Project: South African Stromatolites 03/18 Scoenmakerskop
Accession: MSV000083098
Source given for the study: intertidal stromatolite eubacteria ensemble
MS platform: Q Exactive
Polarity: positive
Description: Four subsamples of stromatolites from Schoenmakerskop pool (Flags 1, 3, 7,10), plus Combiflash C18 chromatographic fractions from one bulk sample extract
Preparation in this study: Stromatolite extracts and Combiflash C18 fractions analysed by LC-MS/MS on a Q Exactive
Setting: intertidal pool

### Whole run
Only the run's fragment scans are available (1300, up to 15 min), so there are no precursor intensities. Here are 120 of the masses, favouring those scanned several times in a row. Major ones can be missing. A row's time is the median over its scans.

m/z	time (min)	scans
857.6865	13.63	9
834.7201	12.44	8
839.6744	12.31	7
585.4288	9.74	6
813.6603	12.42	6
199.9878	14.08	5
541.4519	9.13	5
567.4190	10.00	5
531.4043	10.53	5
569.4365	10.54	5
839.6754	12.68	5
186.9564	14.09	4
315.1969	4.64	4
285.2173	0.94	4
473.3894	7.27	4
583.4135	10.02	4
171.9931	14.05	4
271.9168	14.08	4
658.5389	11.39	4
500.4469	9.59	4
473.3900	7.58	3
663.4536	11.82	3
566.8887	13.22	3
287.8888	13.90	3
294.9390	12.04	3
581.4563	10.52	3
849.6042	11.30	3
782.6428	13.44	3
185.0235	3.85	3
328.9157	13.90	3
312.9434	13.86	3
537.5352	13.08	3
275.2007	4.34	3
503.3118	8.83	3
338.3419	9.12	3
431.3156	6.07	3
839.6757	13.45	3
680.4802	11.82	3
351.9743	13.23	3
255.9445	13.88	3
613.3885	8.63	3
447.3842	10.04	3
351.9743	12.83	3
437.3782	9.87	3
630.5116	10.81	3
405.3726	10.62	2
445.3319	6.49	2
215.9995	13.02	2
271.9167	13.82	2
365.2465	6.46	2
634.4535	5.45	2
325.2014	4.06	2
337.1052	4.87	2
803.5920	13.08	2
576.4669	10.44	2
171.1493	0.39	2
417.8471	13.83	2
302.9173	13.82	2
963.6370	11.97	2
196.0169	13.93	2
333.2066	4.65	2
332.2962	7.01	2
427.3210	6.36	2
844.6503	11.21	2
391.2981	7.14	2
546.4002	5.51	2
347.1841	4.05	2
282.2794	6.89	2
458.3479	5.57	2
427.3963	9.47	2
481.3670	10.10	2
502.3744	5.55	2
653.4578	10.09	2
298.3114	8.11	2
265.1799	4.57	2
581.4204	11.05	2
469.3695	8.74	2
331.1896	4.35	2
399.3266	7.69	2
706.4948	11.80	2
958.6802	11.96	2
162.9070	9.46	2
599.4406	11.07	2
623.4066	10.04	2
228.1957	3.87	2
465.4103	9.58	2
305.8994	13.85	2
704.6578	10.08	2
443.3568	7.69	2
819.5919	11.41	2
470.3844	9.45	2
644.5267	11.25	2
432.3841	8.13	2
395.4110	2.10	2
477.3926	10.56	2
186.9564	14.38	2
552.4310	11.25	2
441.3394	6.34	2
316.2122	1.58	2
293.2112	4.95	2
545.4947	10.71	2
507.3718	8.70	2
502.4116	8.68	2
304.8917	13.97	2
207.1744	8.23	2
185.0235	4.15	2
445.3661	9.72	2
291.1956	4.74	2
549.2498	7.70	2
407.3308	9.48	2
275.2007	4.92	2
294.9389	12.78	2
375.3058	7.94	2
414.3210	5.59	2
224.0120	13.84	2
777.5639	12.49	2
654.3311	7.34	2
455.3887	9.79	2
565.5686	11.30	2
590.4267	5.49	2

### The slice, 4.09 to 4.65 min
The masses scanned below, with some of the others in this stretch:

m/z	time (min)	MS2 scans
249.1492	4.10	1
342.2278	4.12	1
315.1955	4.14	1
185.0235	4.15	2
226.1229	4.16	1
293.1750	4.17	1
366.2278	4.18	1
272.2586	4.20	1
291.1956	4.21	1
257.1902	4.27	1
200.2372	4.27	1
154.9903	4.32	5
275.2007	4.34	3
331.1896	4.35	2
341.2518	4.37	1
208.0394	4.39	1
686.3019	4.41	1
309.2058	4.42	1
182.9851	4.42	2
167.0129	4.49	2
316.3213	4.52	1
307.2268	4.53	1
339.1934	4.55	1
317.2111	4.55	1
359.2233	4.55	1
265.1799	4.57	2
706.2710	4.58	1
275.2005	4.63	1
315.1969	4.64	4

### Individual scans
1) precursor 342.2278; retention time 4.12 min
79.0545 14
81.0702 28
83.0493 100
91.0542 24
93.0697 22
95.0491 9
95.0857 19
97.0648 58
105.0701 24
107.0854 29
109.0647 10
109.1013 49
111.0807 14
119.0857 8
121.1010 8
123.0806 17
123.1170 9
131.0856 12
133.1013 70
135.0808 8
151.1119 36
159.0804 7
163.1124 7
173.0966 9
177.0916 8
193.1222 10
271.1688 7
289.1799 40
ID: Ion C18H32NO5+, likely [M+NH4]+ of C18H28O5; structure open. (p = 0.96).
Peaks:
- 79.0545 = C6H7+
- 81.0702 = C6H9+
- 83.0493 = C5H7O+
- 91.0542 = C7H7+
- 93.0697 = C7H9+
- 95.0491 = C6H7O+
- 95.0857 = C7H11+
- 97.0648 = C6H9O+
- 105.0701 = C8H9+
- 107.0854 = C8H11+
- 109.0647 = C7H9O+
- 109.1013 = C8H13+
- 111.0807 = C7H11O+
- 119.0857 = C9H11+
- 121.1010 = C9H13+
- 123.0806 = C8H11O+
- 123.1170 = C9H15+
- 131.0856 = C10H11+
- 133.1013 = C10H13+
- 135.0808 = C9H11O+
- 151.1119 = C10H15O+
- 159.0804 = C11H11O+
- 163.1124 = C11H15O+
- 173.0966 = C12H13O+
- 177.0916 = C11H13O2+
- 193.1222 = C12H17O2+
- 271.1688 = C18H23O2+
- 289.1799 = C18H25O3+ (2 H2O + NH3 lost)

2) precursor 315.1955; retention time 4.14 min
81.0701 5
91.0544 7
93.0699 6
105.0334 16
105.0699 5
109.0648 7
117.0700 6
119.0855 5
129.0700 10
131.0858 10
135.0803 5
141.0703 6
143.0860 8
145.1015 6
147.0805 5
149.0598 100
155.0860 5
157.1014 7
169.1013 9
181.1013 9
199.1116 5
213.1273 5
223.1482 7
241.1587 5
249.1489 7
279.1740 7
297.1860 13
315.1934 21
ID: Ion formula C20H27O3+; adduct and structure open. (p = 0.99).
Peaks:
- 81.0701 = C6H9+
- 91.0544 = C7H7+
- 93.0699 = C7H9+
- 105.0334 = C7H5O+
- 105.0699 = C8H9+
- 109.0648 = C7H9O+
- 117.0700 = C9H9+
- 119.0855 = C9H11+
- 129.0700 = C10H9+
- 131.0858 = C10H11+
- 135.0803 = C9H11O+
- 141.0703 = C11H9+
- 143.0860 = C11H11+
- 145.1015 = C11H13+
- 147.0805 = C10H11O+
- 149.0598 = C9H9O2+
- 155.0860 = C12H11+
- 157.1014 = C12H13+
- 169.1013 = C13H13+
- 181.1013 = C14H13+
- 199.1116 = C14H15O+
- 213.1273 = C15H17O+
- 223.1482 = C17H19+ (C3H8O3 lost)
- 241.1587 = C17H21O+ (C3H6O2 lost)
- 249.1489 = C15H21O3+ (C5H6 lost)
- 279.1740 = C20H23O+ (2 H2O lost)
- 297.1860 = C20H25O2+ (H2O lost)
- 315.1934 = C20H27O3+ precursor

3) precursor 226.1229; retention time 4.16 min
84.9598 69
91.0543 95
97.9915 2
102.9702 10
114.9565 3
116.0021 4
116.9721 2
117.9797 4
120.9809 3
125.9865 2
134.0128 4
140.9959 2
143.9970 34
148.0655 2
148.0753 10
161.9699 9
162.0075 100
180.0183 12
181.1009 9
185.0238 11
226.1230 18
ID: Ion formula probably C15H16NO+. Much of the strong signal is not assigned to this ion.

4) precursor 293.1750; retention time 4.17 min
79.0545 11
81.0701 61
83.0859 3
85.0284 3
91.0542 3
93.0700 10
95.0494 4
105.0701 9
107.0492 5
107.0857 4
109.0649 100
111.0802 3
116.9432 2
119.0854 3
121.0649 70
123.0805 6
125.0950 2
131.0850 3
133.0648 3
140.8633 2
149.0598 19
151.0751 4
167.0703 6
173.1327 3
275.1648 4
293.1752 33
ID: Ion formula C17H25O4+; adduct and structure open. (p = 0.99).
Peaks:
- 79.0545 = C6H7+
- 81.0701 = C6H9+
- 93.0700 = C7H9+
- 105.0701 = C8H9+
- 107.0492 = C7H7O+
- 109.0649 = C7H9O+
- 121.0649 = C8H9O+
- 123.0805 = C8H11O+
- 149.0598 = C9H9O2+
- 167.0703 = C9H11O3+
- 275.1648 = C17H23O3+ (H2O lost)
- 293.1752 = C17H25O4+ precursor
Possible structures for C17H24O4 [M+H]+ (probability):
- Trichodermin, CC(=O)OC1CC2OC3C=C(C)CCC3(C)C1(C)C21CO1 (0.07)
- Streptoglyceride H, CC=CC=CC=CC12OCC(CC)C3OCC(O)(CO1)C32 (0.04)
- other (0.89)

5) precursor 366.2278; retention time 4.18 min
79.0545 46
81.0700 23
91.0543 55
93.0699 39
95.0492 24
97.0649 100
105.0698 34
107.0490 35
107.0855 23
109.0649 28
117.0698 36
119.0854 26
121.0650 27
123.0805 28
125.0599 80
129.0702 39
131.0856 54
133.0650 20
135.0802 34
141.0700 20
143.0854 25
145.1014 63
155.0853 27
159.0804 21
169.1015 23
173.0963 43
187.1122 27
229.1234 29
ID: [M+NH4]+ of C20H28O5, probably CCC=CCC1C(=O)C=CC1(CCCCC1CCC(=O)O1)OC(C)=O. (p = 0.79).
Peaks:
- 79.0545 = C6H7+
- 81.0700 = C6H9+
- 91.0543 = C7H7+
- 93.0699 = C7H9+
- 95.0492 = C6H7O+
- 97.0649 = C6H9O+
- 105.0698 = C8H9+
- 107.0490 = C7H7O+
- 107.0855 = C8H11+
- 109.0649 = C7H9O+
- 117.0698 = C9H9+
- 119.0854 = C9H11+
- 121.0650 = C8H9O+
- 123.0805 = C8H11O+
- 125.0599 = C7H9O2+
- 129.0702 = C10H9+
- 131.0856 = C10H11+
- 133.0650 = C9H9O+
- 135.0802 = C9H11O+
- 141.0700 = C11H9+
- 143.0854 = C11H11+
- 145.1014 = C11H13+
- 155.0853 = C12H11+
- 159.0804 = C11H11O+
- 169.1015 = C13H13+
- 173.0963 = C12H13O+
- 187.1122 = C13H15O+
Possible structures for C20H28O5 [M+NH4]+ (probability):
- CCC=CCC1C(=O)C=CC1(CCCCC1CCC(=O)O1)OC(C)=O (0.79)
- other (0.21)

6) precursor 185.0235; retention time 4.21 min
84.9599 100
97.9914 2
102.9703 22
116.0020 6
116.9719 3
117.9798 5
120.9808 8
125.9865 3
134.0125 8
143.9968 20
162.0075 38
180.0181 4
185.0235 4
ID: Probably not a sample metabolite as such: calcium adduct ion, CaC5H9N2O3+. (p = 0.93)

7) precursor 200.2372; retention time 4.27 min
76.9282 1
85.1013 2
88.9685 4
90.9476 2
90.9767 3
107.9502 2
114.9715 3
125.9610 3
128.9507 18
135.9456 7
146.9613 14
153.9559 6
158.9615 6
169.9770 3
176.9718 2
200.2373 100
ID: Ion formula probably C13H30N+. The call may need more than this one scan.

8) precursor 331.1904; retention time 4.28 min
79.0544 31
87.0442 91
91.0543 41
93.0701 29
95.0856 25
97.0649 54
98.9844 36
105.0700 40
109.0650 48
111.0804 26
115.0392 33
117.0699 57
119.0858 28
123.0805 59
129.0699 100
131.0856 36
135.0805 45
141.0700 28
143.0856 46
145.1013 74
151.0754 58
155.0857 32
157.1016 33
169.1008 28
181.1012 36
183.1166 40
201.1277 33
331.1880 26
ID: Ion formula C20H27O4+; adduct and structure open. (p = 1.00).
Peaks:
- 79.0544 = C6H7+
- 87.0442 = C4H7O2+
- 91.0543 = C7H7+
- 93.0701 = C7H9+
- 95.0856 = C7H11+
- 97.0649 = C6H9O+
- 105.0700 = C8H9+
- 109.0650 = C7H9O+
- 111.0804 = C7H11O+
- 115.0392 = C5H7O3+
- 117.0699 = C9H9+
- 119.0858 = C9H11+
- 123.0805 = C8H11O+
- 129.0699 = C10H9+
- 131.0856 = C10H11+
- 135.0805 = C9H11O+
- 141.0700 = C11H9+
- 143.0856 = C11H11+
- 145.1013 = C11H13+
- 151.0754 = C9H11O2+
- 155.0857 = C12H11+
- 157.1016 = C12H13+
- 169.1008 = C13H13+
- 181.1012 = C14H13+
- 183.1166 = C14H15+
- 201.1277 = C14H17O+
- 331.1880 = C20H27O4+ precursor

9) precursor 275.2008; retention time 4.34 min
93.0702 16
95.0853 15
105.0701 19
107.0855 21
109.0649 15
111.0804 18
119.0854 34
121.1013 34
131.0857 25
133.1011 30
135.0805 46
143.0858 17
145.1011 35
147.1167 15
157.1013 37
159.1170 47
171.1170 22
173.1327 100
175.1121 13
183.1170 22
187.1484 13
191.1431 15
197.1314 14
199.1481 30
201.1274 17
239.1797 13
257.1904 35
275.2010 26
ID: Ion formula C18H27O2+; adduct and structure open. (p = 1.00). Likely class: Prenol lipids.
Peaks:
- 93.0702 = C7H9+
- 95.0853 = C7H11+
- 105.0701 = C8H9+
- 107.0855 = C8H11+
- 109.0649 = C7H9O+
- 111.0804 = C7H11O+
- 119.0854 = C9H11+
- 121.1013 = C9H13+
- 131.0857 = C10H11+
- 133.1011 = C10H13+
- 135.0805 = C9H11O+
- 143.0858 = C11H11+
- 145.1011 = C11H13+
- 147.1167 = C11H15+
- 157.1013 = C12H13+
- 159.1170 = C12H15+
- 171.1170 = C13H15+
- 173.1327 = C13H17+
- 175.1121 = C12H15O+
- 187.1484 = C14H19+ (C4H8O2 lost)
- 191.1431 = C13H19O+ (C5H8O lost)
- 199.1481 = C15H19+ (C3H8O2 lost)
- 201.1274 = C14H17O+ (C4H10O lost)
- 239.1797 = C18H23+ (2 H2O lost)
- 257.1904 = C18H25O+ (H2O lost)
- 275.2010 = C18H27O2+ precursor

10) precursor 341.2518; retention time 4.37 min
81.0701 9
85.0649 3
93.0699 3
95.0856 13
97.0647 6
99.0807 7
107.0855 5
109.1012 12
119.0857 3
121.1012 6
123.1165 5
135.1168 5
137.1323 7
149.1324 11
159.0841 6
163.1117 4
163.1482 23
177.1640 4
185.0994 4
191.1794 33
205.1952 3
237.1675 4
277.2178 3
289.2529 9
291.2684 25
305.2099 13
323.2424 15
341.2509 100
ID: Neutral losses: H2O to 323.2424. By mass alone: 163.1482 C12H19+, 149.1324 C11H17+, 137.1323 C10H17+, 135.1168 C10H15+, 123.1165 C9H15+, 121.1012 C9H13+, 119.0857 C9H11+, 109.1012 C8H13+, 107.0855 C8H11+, 99.0807 C6H11O+, 95.0856 C7H11+, 93.0699 C7H9+, 85.0649 C5H9O+, 81.0701 C6H9+. Candidate ion formulas, none certain: C20H37O2S+, score 0.30.

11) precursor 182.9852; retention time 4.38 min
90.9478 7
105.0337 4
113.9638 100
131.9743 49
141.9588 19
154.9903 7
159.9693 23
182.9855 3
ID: Reads as inorganic or metal-containing ion. (p = 0.80)

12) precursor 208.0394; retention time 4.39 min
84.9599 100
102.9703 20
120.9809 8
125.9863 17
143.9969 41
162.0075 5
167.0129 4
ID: Probably not a sample metabolite as such: calcium adduct ion, CaC7H10N3O2+. (p = 0.80)

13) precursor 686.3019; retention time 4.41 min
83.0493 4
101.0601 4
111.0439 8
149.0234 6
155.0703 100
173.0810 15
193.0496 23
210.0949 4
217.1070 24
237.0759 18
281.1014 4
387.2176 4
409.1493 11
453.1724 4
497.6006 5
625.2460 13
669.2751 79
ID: Ion C32H48NO15+, likely [M+NH4]+ of C32H44O15; structure open. (p = 0.88). Likely class: Carboxylic acids and derivatives.
Peaks:
- 83.0493 = C5H7O+
- 111.0439 = C6H7O2+
- 149.0234 = C8H5O3+
- 155.0703 = C8H11O3+
- 173.0810 = C8H13O4+
- 193.0496 = C10H9O4+
- 217.1070 = C10H17O5+
- 237.0759 = C12H13O5+
- 281.1014 = C14H17O6+
- 409.1493 = C20H25O9+
- 669.2751 = C32H45O15+ (NH3 lost)
Possible structures for C32H44O15 [M+NH4]+ (probability):
- O=C1CCCCC(=O)OCCOCCOC(=O)c2ccc(cc2)C(=O)OCCOCCOC(=O)CCCCC(=O)OCCOCCO1 (in silico) (0.06)
- O=C1CCCCC(=O)OCCOCCOC(=O)c2ccccc2C(=O)OCCOCCOC(=O)CCCCC(=O)OCCOCCO1 (in silico) (0.05)
- O=C1CCCCC(=O)OCCOCCOC(=O)c2cccc(c2)C(=O)OCCOCCOC(=O)CCCCC(=O)OCCOCCO1 (in silico) (0.04)
- other (0.85)

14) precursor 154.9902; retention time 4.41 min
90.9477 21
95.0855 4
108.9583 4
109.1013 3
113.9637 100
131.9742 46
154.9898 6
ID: Reads as inorganic or metal-containing ion. (p = 0.80)

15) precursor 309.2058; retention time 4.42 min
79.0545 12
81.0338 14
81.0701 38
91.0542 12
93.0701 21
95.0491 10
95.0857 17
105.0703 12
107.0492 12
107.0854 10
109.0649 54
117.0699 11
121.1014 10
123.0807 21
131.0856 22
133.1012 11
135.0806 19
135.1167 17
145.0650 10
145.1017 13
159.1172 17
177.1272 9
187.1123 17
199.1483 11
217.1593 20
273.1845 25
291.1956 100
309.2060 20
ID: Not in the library, but it fragments like nandrolone (CC12CCC3C4=C(CCC3C1CCC2O)CC(=O)CC4) offset by +34.0055 = +H2O2. Formula C18H28O4, [M+H]+. Treat the relationship as a lead only.
Peaks:
- 79.0545 = C6H7+
- 81.0701 = C6H9+
- 91.0542 = C7H7+
- 93.0701 = C7H9+
- 95.0857 = C7H11+
- 105.0703 = C8H9+
- 107.0492 = C7H7O+
- 107.0854 = C8H11+
- 109.0649 = C7H9O+
- 117.0699 = C9H9+
- 121.1014 = C9H13+
- 123.0807 = C8H11O+
- 131.0856 = C10H11+
- 133.1012 = C10H13+
- 135.0806 = C9H11O+
- 135.1167 = C10H15+
- 145.1017 = C11H13+
- 159.1172 = C12H15+
- 199.1483 = C15H19+
- 273.1845 = C18H25O2+ (2 H2O lost)
- 291.1956 = C18H27O3+ (H2O lost)
- 309.2060 = C18H29O4+ precursor

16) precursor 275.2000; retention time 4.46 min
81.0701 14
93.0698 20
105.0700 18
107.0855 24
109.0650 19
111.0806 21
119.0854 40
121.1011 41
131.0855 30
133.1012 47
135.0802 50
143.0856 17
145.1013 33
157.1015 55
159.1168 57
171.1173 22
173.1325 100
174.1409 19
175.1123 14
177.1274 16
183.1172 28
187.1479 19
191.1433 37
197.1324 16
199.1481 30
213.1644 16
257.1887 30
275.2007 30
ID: Ion formula C18H27O2+; adduct and structure open. (p = 1.00).
Peaks:
- 81.0701 = C6H9+
- 93.0698 = C7H9+
- 105.0700 = C8H9+
- 107.0855 = C8H11+
- 109.0650 = C7H9O+
- 111.0806 = C7H11O+
- 119.0854 = C9H11+
- 121.1011 = C9H13+
- 131.0855 = C10H11+
- 133.1012 = C10H13+
- 135.0802 = C9H11O+
- 143.0856 = C11H11+
- 145.1013 = C11H13+
- 157.1015 = C12H13+
- 159.1168 = C12H15+
- 171.1173 = C13H15+
- 173.1325 = C13H17+
- 174.1409 = C13H18+•
- 175.1123 = C12H15O+
- 177.1274 = C12H17O+ (C6H10O lost)
- 187.1479 = C14H19+ (C4H8O2 lost)
- 191.1433 = C13H19O+ (C5H8O lost)
- 197.1324 = C15H17+
- 199.1481 = C15H19+ (C3H8O2 lost)
- 213.1644 = C16H21+ (C2H6O2 lost)
- 275.2007 = C18H27O2+ precursor

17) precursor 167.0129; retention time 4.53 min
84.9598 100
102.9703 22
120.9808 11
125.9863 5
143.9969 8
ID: Reads as inorganic or metal-containing ion. (p = 0.80)

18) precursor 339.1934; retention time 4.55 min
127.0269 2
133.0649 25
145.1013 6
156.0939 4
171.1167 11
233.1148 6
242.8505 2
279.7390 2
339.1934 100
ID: Ion C20H28NaO3+, likely [M+Na]+ of C20H28O3; structure open. (p = 0.70). Likely class: Prenol lipids. This ion alone may not settle the call.
Peaks:
- 133.0649 = C9H9O+
- 145.1013 = C11H13+
- 156.0939 = C12H12+•
- 171.1167 = C13H15+
- 233.1148 = C12H18NaO3+
- 339.1934 = C20H28NaO3+ precursor

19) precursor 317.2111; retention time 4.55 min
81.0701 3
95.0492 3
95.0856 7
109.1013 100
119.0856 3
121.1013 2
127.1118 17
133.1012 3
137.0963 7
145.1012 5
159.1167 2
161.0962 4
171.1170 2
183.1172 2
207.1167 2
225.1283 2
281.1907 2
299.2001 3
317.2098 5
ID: Comes out with scan 18, and the two masses fit one molecule, C20H28O3, as [M+Na]+ there and [M+H]+ here. The ion is then C20H29O3+.
Peaks:
- 95.0856 = C7H11+
- 109.1013 = C8H13+
- 127.1118 = C8H15O+
- 137.0963 = C9H13O+
- 145.1012 = C11H13+
- 317.2098 = C20H29O3+ precursor

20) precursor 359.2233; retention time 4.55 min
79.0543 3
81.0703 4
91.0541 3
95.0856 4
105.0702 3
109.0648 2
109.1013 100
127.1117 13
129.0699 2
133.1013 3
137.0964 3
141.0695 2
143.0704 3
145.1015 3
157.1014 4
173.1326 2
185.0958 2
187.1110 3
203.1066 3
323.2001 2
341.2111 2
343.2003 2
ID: Candidate ion formulas, none certain: C22H31O4+, score 0.83. If C22H31O4+: fragments: 127.1117 C8H15O+, 109.1013 C8H13+, 95.0856 C7H11+, 81.0703 C6H9+.

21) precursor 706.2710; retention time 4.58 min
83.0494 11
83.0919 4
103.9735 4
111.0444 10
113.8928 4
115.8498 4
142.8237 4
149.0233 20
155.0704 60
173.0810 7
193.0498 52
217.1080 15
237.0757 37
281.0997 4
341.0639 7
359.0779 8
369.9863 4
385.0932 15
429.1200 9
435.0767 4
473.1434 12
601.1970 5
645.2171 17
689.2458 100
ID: Ion C34H44NO15+, likely [M+NH4]+ of C34H40O15; structure open. (p = 0.82). Likely class: Carboxylic acids and derivatives.
Peaks:
- 83.0494 = C5H7O+
- 111.0444 = C6H7O2+
- 149.0233 = C8H5O3+
- 155.0704 = C8H11O3+
- 173.0810 = C8H13O4+
- 193.0498 = C10H9O4+
- 217.1080 = C10H17O5+
- 237.0757 = C12H13O5+
- 359.0779 = C18H15O8+
- 385.0932 = C20H17O8+
- 429.1200 = C22H21O9+
- 435.0767 = C16H19O14+
- 473.1434 = C24H25O10+
- 645.2171 = C32H37O14+ (C2H7NO lost)
- 689.2458 = C34H41O15+ (NH3 lost)

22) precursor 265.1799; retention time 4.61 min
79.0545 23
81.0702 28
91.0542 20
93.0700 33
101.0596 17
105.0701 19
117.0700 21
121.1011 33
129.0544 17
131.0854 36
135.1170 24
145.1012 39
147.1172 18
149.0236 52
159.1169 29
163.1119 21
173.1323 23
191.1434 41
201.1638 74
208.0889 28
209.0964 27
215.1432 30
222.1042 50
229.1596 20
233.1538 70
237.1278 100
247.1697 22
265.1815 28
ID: Ion formula C16H25O3+; adduct and structure open. (p = 1.00).
Peaks:
- 79.0545 = C6H7+
- 81.0702 = C6H9+
- 91.0542 = C7H7+
- 93.0700 = C7H9+
- 101.0596 = C5H9O2+
- 105.0701 = C8H9+
- 117.0700 = C9H9+
- 121.1011 = C9H13+
- 129.0544 = C6H9O3+
- 131.0854 = C10H11+
- 135.1170 = C10H15+
- 145.1012 = C11H13+
- 147.1172 = C11H15+
- 159.1169 = C12H15+
- 163.1119 = C11H15O+
- 173.1323 = C13H17+ (C3H8O3 lost)
- 191.1434 = C13H19O+ (C3H6O2 lost)
- 201.1638 = C15H21+ (CH2O2 + H2O lost)
- 215.1432 = C15H19O+
- 229.1596 = C16H21O+ (2 H2O lost)
- 233.1538 = C15H21O2+ (CH4O lost)
- 247.1697 = C16H23O2+ (H2O lost)
- 265.1815 = C16H25O3+ precursor

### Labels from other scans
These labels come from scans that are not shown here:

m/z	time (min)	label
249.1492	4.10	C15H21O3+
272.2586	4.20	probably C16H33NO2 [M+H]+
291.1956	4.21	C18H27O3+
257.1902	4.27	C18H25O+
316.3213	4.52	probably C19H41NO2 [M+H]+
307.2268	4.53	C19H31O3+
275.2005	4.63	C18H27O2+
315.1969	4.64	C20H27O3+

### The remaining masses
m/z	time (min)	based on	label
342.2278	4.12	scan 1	probably C18H28O5 [M+NH4]+
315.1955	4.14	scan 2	C20H27O3+
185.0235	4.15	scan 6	probably a calcium adduct ion
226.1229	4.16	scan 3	tentatively C15H16NO+ (the spectrum may be mixed)
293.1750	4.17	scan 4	C17H25O4+
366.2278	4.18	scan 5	likely CCC=CCC1C(=O)C=CC1(CCCCC1CCC(=O)O1)OC(C)=O, C20H28O5 [M+NH4]+
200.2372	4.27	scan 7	tentatively C13H30N+
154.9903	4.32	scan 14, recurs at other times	probably an inorganic or metal-containing ion (perhaps background, or a peak's tail)
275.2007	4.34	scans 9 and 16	C18H27O2+
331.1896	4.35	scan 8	C20H27O4+
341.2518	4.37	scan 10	unknown
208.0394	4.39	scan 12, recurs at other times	probably a calcium adduct ion (perhaps background, or a peak's tail)
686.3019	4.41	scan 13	probably C32H44O15 [M+NH4]+
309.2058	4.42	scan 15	probably C18H28O4 [M+H]+
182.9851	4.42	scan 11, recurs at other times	probably an inorganic or metal-containing ion (perhaps background, or a peak's tail)
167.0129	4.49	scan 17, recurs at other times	probably an inorganic or metal-containing ion (perhaps background, or a peak's tail)
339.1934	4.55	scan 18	probably C20H28O3 [M+Na]+
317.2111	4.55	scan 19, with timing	probably [M+H]+ of the molecule that gives 339.1934 (C20H28O3)
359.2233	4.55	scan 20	unknown
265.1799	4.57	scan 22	C16H25O3+
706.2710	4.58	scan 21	probably C34H40O15 [M+NH4]+

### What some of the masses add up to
- At 4.55 min, 2 masses probably come from one molecule, C20H28O3: 339.1934 [M+Na]+ and 317.2111 [M+H]+.